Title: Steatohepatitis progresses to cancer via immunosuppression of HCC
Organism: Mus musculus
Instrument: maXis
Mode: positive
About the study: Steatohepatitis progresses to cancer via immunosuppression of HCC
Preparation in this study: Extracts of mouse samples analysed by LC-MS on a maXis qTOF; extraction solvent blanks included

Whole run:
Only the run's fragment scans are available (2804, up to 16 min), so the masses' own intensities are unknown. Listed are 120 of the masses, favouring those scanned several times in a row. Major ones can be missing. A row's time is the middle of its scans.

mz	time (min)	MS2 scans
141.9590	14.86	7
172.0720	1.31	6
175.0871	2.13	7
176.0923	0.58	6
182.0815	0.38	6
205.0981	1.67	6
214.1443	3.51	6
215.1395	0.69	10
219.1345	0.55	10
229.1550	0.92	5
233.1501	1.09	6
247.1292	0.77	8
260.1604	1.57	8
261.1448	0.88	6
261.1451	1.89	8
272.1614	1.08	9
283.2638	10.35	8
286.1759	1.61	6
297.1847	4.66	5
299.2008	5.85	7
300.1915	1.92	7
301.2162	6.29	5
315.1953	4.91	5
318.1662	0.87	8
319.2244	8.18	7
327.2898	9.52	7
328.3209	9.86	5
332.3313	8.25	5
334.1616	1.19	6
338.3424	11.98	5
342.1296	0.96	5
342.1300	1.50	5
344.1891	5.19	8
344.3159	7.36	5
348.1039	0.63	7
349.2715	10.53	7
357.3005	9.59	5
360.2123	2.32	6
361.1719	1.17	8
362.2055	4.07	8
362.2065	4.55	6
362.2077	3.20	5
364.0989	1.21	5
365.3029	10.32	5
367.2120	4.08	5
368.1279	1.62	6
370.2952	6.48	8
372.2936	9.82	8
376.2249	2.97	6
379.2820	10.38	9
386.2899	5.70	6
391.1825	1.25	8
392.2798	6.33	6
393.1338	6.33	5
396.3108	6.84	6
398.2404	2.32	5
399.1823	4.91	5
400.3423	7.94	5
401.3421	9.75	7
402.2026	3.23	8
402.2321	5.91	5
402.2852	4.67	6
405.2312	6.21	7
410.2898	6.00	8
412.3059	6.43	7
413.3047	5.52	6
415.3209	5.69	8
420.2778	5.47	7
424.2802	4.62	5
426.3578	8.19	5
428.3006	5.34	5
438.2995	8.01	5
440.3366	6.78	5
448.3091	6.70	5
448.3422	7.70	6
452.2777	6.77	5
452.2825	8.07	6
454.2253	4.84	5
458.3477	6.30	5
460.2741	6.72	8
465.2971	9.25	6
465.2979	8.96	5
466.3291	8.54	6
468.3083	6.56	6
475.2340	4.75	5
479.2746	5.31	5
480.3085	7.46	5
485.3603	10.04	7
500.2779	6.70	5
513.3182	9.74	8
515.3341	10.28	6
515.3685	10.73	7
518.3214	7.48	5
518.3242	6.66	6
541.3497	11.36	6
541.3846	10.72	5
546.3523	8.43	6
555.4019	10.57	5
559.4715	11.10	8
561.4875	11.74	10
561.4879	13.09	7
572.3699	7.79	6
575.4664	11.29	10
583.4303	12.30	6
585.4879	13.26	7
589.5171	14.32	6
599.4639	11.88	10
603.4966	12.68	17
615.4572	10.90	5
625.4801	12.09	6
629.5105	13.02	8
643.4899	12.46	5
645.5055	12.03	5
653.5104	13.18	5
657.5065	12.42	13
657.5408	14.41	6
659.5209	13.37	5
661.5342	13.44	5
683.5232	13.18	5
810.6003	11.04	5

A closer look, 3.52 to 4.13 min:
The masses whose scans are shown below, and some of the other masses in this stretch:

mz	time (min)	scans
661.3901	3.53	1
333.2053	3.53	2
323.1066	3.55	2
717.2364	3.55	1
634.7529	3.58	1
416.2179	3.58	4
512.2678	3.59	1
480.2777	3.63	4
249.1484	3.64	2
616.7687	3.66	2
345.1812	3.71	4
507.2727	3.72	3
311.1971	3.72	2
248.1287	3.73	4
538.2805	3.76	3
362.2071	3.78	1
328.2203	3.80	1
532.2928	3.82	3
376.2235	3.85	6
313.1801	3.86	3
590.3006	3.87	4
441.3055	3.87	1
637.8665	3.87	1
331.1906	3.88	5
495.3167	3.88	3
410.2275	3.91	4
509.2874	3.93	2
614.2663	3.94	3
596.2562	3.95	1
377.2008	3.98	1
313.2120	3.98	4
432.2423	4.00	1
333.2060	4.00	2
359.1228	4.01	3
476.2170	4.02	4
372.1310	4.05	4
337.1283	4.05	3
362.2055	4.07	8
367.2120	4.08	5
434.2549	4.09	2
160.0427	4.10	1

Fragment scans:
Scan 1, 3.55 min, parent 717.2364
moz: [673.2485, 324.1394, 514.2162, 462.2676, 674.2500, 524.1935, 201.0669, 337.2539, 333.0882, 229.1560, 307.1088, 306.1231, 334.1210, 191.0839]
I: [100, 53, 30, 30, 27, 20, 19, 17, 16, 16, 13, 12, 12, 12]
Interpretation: Tentative composition C32H41N6O9S2+. Confidence 0.80.
Peak assignments:
  m/z 201.0669 C11H9N2O2+
  m/z 337.2539 C24H33O+
  m/z 673.2485 C31H41N6O7S2+ (CO2 lost)
Chance of each structure for C32H40N6O9S2 [M+H]+:
  CC1(C)SC(CN(C(=O)O)C(=O)C(NC(=O)C(NC(=O)C(N)c2ccccc2)C2NC(C(=O)O)C(C)(C)S2)c2ccccc2)NC1C(=O)O, p=0.29
  CC1(C)SC(C(NC(=O)C(NC(=O)C(NC(=O)C(N)c2ccccc2)C2NC(C(=O)O)C(C)(C)S2)c2ccccc2)C(=O)O)NC1C(=O)O, p=0.16
  other, p=0.55

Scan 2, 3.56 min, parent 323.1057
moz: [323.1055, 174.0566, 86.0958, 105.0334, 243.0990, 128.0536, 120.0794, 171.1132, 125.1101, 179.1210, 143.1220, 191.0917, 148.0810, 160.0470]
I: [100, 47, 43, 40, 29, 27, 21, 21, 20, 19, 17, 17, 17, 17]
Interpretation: Composition C15H19N2O4S+; not identified further. This scan alone may not settle the call.

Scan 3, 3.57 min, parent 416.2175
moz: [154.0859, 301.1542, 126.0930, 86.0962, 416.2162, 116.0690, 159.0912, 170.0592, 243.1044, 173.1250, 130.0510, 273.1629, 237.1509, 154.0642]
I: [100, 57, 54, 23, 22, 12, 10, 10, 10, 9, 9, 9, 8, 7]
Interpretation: Ion C22H30N3O5+, likely [M+H]+ of C22H29N3O5; structure open. Confidence 0.91.
Peak assignments:
  m/z 86.0962 C5H12N+
  m/z 154.0859 C8H12NO2+
  m/z 159.0912 C10H11N2+
  m/z 170.0592 C11H8NO+
  m/z 273.1629 C21H21+
  m/z 301.1542 C17H21N2O3+
  m/z 416.2162 precursor
Chance of each structure for C22H29N3O5 [M+H]+:
  CCC(=O)N1CCCC1C(=O)NC(Cc1ccccc1)C(=O)N1CCCC1C(=O)O (in silico), p=0.12
  other, p=0.88

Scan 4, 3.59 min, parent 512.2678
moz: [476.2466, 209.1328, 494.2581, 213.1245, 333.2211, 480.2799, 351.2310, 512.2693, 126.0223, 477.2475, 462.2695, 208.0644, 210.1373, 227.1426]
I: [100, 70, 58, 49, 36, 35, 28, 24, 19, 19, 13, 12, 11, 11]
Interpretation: Composition C26H42NO7S+; not identified further. Confidence 1.00.
Peak assignments:
  m/z 126.0223 C2H8NO3S+
  m/z 208.0644 C7H14NO4S+
  m/z 209.1328 C16H17+
  m/z 227.1426 C16H19O+
  m/z 333.2211 C24H29O+
  m/z 351.2310 C24H31O2+
  m/z 476.2466 C26H38NO5S+ (2 H2O lost)
  m/z 494.2581 C26H40NO6S+ (H2O lost)
  m/z 512.2693 precursor

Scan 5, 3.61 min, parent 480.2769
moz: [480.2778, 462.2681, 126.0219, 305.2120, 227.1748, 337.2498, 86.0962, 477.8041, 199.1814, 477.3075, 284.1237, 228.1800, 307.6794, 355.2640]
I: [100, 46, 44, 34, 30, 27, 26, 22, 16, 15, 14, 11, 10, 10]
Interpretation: Composition C26H42NO5S+; not identified further.

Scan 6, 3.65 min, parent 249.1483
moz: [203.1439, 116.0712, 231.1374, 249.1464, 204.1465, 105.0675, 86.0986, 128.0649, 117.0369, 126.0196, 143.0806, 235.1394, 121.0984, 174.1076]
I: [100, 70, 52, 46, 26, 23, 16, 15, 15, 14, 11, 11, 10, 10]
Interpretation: Composition C15H21O3+; not identified further.

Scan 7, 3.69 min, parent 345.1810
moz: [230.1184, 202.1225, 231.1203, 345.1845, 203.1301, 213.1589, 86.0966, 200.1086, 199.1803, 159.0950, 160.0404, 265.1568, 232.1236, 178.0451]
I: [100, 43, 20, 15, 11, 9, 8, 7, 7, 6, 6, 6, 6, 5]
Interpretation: Tentative composition C19H25N2O4+. Confidence 0.82.
Peak assignments:
  m/z 86.0966 C5H12N+
  m/z 160.0404 C9H6NO2+
  m/z 202.1225 C13H16NO+
  m/z 203.1301 C13H17NO+•
  m/z 213.1589 C11H21N2O2+
  m/z 230.1184 C14H16NO2+
  m/z 345.1845 precursor
Chance of each structure for C19H24N2O4 [M+H]+:
  CC(C)C(NC(=O)C=Cc1ccccc1)C(=O)N1CCCC1C(=O)O, p=0.16
  O=C(O)C1CCCN1C(=O)C1CCCN1C(=O)CCc1ccccc1 (in silico), p=0.07
  other, p=0.77

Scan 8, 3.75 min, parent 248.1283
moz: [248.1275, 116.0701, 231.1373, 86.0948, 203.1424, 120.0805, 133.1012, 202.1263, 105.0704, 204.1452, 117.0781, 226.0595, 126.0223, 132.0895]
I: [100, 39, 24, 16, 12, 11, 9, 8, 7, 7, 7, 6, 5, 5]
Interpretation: Ion C14H18NO3+, likely [M+H]+ of C14H17NO3; structure open.

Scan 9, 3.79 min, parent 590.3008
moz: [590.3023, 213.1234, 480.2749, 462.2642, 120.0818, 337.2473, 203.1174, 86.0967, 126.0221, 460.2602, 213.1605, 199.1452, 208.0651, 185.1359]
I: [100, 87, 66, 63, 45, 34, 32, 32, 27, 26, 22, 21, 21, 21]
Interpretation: Ion C29H44N5O6S+, likely [M+H]+ of C29H43N5O6S; structure open. Confidence 0.89. Likely class: Polypeptides. This scan alone may not settle the call.
Peak assignments:
  m/z 86.0967 C5H12N+
  m/z 120.0818 C8H10N+
  m/z 126.0221 C2H8NO3S+
  m/z 185.1359 C11H21S+
  m/z 199.1452 C10H19N2O2+
  m/z 203.1174 C12H15N2O+
  m/z 208.0651 C8H10N5S+
  m/z 213.1234 C10H17N2O3+
  m/z 213.1605 C11H21N2O2+
  m/z 462.2642 C21H40N3O6S+
  m/z 590.3023 precursor

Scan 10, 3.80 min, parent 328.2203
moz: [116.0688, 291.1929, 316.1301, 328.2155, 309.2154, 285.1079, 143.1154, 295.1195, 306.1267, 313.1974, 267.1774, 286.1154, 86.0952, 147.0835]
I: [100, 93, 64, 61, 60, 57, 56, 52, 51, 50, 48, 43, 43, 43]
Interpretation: Unknown.

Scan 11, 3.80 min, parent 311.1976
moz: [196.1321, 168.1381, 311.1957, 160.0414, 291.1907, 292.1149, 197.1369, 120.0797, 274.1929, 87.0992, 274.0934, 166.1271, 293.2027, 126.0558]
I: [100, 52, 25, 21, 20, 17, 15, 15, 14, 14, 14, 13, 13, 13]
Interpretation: Tentative composition C16H27N2O4+. This scan alone may not settle the call.

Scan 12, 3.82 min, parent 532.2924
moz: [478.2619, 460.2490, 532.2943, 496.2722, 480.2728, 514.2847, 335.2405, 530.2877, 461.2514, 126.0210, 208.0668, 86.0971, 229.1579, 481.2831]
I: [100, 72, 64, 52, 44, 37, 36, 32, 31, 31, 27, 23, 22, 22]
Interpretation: Ion C26H46NO8S+, likely [M+H]+ of C26H45NO8S; structure open. This scan alone may not settle the call. Confidence 0.86.
Peak assignments:
  m/z 86.0971 C5H12N+
  m/z 229.1579 C16H21O+
  m/z 335.2405 C21H35OS+
  m/z 460.2490 C23H40O7S+•
  m/z 478.2619 C26H40NO5S+ (3 H2O lost)
  m/z 496.2722 C26H42NO6S+ (2 H2O lost)
  m/z 514.2847 C26H44NO7S+ (H2O lost)

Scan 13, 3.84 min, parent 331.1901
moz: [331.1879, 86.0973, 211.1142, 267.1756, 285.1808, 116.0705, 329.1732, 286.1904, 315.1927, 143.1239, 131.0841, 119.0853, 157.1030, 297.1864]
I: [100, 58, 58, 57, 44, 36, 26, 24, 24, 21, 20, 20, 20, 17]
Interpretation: Neutral losses: CH2O2 + H2O to 267.1756. Small ions: 119.0853 C9H11+, 116.0705 C5H10NO2+.

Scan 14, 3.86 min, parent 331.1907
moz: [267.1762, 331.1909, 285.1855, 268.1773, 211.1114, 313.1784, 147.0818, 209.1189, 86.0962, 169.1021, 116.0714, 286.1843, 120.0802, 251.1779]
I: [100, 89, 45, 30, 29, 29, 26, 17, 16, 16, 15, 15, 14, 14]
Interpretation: Neutral losses: CH2O2 to 285.1855, CH2O2 + H2O to 267.1762. Small ions: 120.0802 C8H10N+, 116.0714 C5H10NO2+, 86.0962 C5H12N+. Possible markers: 86.0962 (leucine or isoleucine immonium).

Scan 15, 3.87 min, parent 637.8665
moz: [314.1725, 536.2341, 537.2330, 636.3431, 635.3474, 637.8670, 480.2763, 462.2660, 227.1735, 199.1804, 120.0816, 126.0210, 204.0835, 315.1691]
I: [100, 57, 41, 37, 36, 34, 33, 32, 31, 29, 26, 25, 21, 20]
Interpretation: Small ions: 120.0816 C8H10N+. Possible markers: 120.0816 (phenylalanine immonium).

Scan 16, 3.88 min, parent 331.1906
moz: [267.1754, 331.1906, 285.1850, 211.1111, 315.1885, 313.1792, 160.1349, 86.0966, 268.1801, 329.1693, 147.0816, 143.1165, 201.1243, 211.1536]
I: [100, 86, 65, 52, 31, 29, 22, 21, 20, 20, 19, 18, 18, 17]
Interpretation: Neutral losses: CH2O2 to 285.1850, CH2O2 + H2O to 267.1754. Small ions: 86.0966 C5H12N+. Possible markers: 86.0966 (leucine or isoleucine immonium).

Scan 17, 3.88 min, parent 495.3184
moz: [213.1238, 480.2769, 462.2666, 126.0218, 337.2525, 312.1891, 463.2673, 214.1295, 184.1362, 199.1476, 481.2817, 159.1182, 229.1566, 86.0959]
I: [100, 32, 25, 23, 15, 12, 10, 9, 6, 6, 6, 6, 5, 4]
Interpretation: Tentative composition C25H43N4O6+. Confidence 0.62.
Peak assignments:
  m/z 86.0959 C5H12N+
  m/z 199.1476 C15H19+
  m/z 213.1238 C10H17N2O3+

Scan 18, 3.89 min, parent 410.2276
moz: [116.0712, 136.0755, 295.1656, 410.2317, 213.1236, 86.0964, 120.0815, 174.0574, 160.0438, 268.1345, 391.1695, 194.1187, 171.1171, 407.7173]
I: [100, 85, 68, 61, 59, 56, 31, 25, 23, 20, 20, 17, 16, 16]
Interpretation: Tentative formulas, best first: C20H32N3O6+, score 0.18. Small ions: 171.1171 C13H15+, 120.0815 C8H10N+, 116.0712 C5H10NO2+, 86.0964 C5H12N+. Possible markers: 120.0815 (phenylalanine immonium), 86.0964 (leucine or isoleucine immonium).

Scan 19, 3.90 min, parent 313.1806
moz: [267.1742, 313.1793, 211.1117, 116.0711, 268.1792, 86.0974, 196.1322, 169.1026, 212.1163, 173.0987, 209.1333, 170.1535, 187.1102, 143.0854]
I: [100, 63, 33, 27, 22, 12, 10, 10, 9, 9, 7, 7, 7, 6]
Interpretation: Small ions: 143.0854 C11H11+.

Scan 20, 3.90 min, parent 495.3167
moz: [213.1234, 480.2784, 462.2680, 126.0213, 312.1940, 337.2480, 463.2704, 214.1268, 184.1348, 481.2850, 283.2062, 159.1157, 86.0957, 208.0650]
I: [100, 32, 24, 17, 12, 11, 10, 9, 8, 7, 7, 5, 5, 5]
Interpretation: Tentative composition C25H43N4O6+. Confidence 0.62.
Peak assignments:
  m/z 86.0957 C5H12N+
  m/z 213.1234 C10H17N2O3+
  m/z 283.2062 C20H27O+
  m/z 312.1940 C17H28O5+•
  m/z 337.2480 C19H33N2O3+

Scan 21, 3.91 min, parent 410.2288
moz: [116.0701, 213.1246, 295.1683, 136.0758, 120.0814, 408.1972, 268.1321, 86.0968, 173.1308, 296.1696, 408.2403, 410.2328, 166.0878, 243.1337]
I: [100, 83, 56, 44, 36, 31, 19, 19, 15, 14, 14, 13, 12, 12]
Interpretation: Ion C20H32N3O6+, likely [M+H]+ of C20H31N3O6; structure open. This scan alone may not settle the call. Confidence 0.70.
Peak assignments:
  m/z 86.0968 C5H12N+
  m/z 116.0701 C5H10NO2+
  m/z 120.0814 C8H10N+
  m/z 136.0758 C8H10NO+
  m/z 243.1337 C11H19N2O4+
  m/z 268.1321 C17H18NO2+
  m/z 295.1683 C18H21N3O+•
  m/z 410.2328 precursor
Chance of each structure for C20H31N3O6 [M+H]+:
  CC(C)(C)OC(=O)N1CCCC1C(=O)N1CCCC1C(=O)N1CCCC1C(=O)O, p=0.24
  O=CN(O)CC(CC1CCCC1)C(=O)N1CCCC1C(=O)NC(=O)OC1CCC1, p=0.07
  other, p=0.69

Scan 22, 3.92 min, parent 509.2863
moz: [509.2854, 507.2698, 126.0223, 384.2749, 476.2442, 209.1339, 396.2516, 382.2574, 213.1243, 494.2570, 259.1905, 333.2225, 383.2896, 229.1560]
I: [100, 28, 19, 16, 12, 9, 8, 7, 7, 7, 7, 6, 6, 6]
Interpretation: No confident match or formula.

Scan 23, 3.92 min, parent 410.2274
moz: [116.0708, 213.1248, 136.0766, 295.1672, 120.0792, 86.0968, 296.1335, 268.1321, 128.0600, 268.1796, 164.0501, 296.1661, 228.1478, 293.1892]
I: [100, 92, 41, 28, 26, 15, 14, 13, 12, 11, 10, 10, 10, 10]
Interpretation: Tentative composition C20H32N3O6+. This scan alone may not settle the call. Confidence 0.72.
Peak assignments:
  m/z 86.0968 C5H12N+
  m/z 116.0708 C5H10NO2+
  m/z 136.0766 C8H10NO+
  m/z 268.1321 C17H18NO2+
  m/z 268.1796 C14H24N2O3+•
  m/z 295.1672 C18H21N3O+•
  m/z 296.1661 C19H22NO2+
Chance of each structure for C20H31N3O6 [M+H]+:
  CC(C)(C)OC(=O)N1CCCC1C(=O)N1CCCC1C(=O)N1CCCC1C(=O)O, p=0.24
  O=CN(O)CC(CC1CCCC1)C(=O)N1CCCC1C(=O)NC(=O)OC1CCC1, p=0.07
  other, p=0.69

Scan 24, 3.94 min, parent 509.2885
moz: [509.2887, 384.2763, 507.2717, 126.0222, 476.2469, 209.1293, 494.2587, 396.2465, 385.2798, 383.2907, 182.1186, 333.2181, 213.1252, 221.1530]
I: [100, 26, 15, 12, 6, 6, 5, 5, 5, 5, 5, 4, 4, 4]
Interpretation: Ion C23H45N2O8S+, likely [M+H]+ of C23H44N2O8S; structure open. This scan alone may not settle the call. Confidence 0.81.
Peak assignments:
  m/z 126.0222 C2H8NO3S+
  m/z 182.1186 C10H16NO2+
  m/z 209.1293 C11H17N2O2+
  m/z 221.1530 C14H21O2+
  m/z 383.2907 C21H39N2O4+
  m/z 384.2763 C21H38NO5+
  m/z 509.2887 precursor
Chance of each structure for C23H44N2O8S [M+H]+:
  C[N+](C)(C)CC(CC(=O)[O-])OC(=O)CCCCCCCCCCCCC(=O)NCCS(=O)(=O)O (in silico), p=0.18
  other, p=0.82

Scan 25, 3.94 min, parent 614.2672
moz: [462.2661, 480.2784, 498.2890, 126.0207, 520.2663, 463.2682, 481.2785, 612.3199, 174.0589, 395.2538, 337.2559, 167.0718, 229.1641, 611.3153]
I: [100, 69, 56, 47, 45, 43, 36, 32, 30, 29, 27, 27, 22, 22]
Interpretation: Tentative composition C26H48NO11S2+. Another ion of the same compound would help confirm this. Confidence 0.67.
Peak assignments:
  m/z 174.0589 C7H12NO2S+
  m/z 337.2559 C21H37OS+
  m/z 480.2784 C22H42NO10+
  m/z 498.2890 C22H44NO11+

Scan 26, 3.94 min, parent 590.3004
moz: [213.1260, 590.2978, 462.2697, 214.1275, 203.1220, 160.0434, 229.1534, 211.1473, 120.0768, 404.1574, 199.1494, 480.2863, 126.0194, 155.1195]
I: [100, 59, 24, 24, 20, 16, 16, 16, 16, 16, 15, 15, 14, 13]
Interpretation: Ion C29H44N5O6S+, likely [M+H]+ of C29H43N5O6S; structure open. This scan alone may not settle the call. Confidence 0.92.
Peak assignments:
  m/z 120.0768 C3H10N3O2+
  m/z 126.0194 C5H4NO3+
  m/z 160.0434 C6H10NO2S+
  m/z 203.1220 C9H19N2OS+
  m/z 211.1473 C16H19+
  m/z 213.1260 C13H15N3+•
  m/z 404.1574 C18H22N5O6+
  m/z 590.2978 precursor

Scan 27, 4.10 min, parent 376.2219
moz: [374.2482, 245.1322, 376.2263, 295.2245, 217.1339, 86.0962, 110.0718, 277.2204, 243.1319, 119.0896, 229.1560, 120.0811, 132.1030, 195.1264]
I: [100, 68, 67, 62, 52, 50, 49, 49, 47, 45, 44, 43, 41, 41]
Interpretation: Small ions: 120.0811 C8H10N+, 86.0962 C5H12N+. Possible markers: 120.0811 (phenylalanine immonium), 86.0962 (leucine or isoleucine immonium).

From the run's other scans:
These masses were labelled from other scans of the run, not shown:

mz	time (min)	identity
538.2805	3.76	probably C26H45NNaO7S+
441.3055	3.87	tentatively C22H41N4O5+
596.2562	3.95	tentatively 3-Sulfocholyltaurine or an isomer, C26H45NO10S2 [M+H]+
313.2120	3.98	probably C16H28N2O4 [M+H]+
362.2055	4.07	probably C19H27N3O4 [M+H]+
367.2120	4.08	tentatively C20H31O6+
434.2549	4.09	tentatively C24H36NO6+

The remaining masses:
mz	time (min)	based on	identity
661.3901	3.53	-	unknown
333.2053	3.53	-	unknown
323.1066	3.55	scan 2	probably C15H19N2O4S+
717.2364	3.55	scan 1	tentatively C32H41N6O9S2+
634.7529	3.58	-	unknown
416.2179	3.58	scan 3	probably C22H29N3O5 [M+H]+
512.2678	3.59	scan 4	C26H42NO7S+
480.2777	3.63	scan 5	probably C26H42NO5S+
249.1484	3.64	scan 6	probably C15H21O3+
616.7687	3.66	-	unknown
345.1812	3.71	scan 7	tentatively C19H25N2O4+
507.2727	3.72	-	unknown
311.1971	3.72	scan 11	tentatively C16H27N2O4+
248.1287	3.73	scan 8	probably C14H17NO3 [M+H]+
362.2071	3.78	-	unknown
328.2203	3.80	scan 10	unknown
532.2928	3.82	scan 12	probably C26H45NO8S [M+H]+
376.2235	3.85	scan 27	unknown
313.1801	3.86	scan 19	unknown
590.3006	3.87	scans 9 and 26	probably C29H43N5O6S [M+H]+
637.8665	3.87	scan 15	unknown
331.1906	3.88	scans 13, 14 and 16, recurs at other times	unknown (perhaps background, or a peak's tail)
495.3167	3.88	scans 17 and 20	tentatively C25H43N4O6+
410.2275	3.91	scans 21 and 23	probably C20H31N3O6 [M+H]+
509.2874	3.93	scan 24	probably C23H44N2O8S [M+H]+
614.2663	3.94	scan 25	tentatively C26H48NO11S2+
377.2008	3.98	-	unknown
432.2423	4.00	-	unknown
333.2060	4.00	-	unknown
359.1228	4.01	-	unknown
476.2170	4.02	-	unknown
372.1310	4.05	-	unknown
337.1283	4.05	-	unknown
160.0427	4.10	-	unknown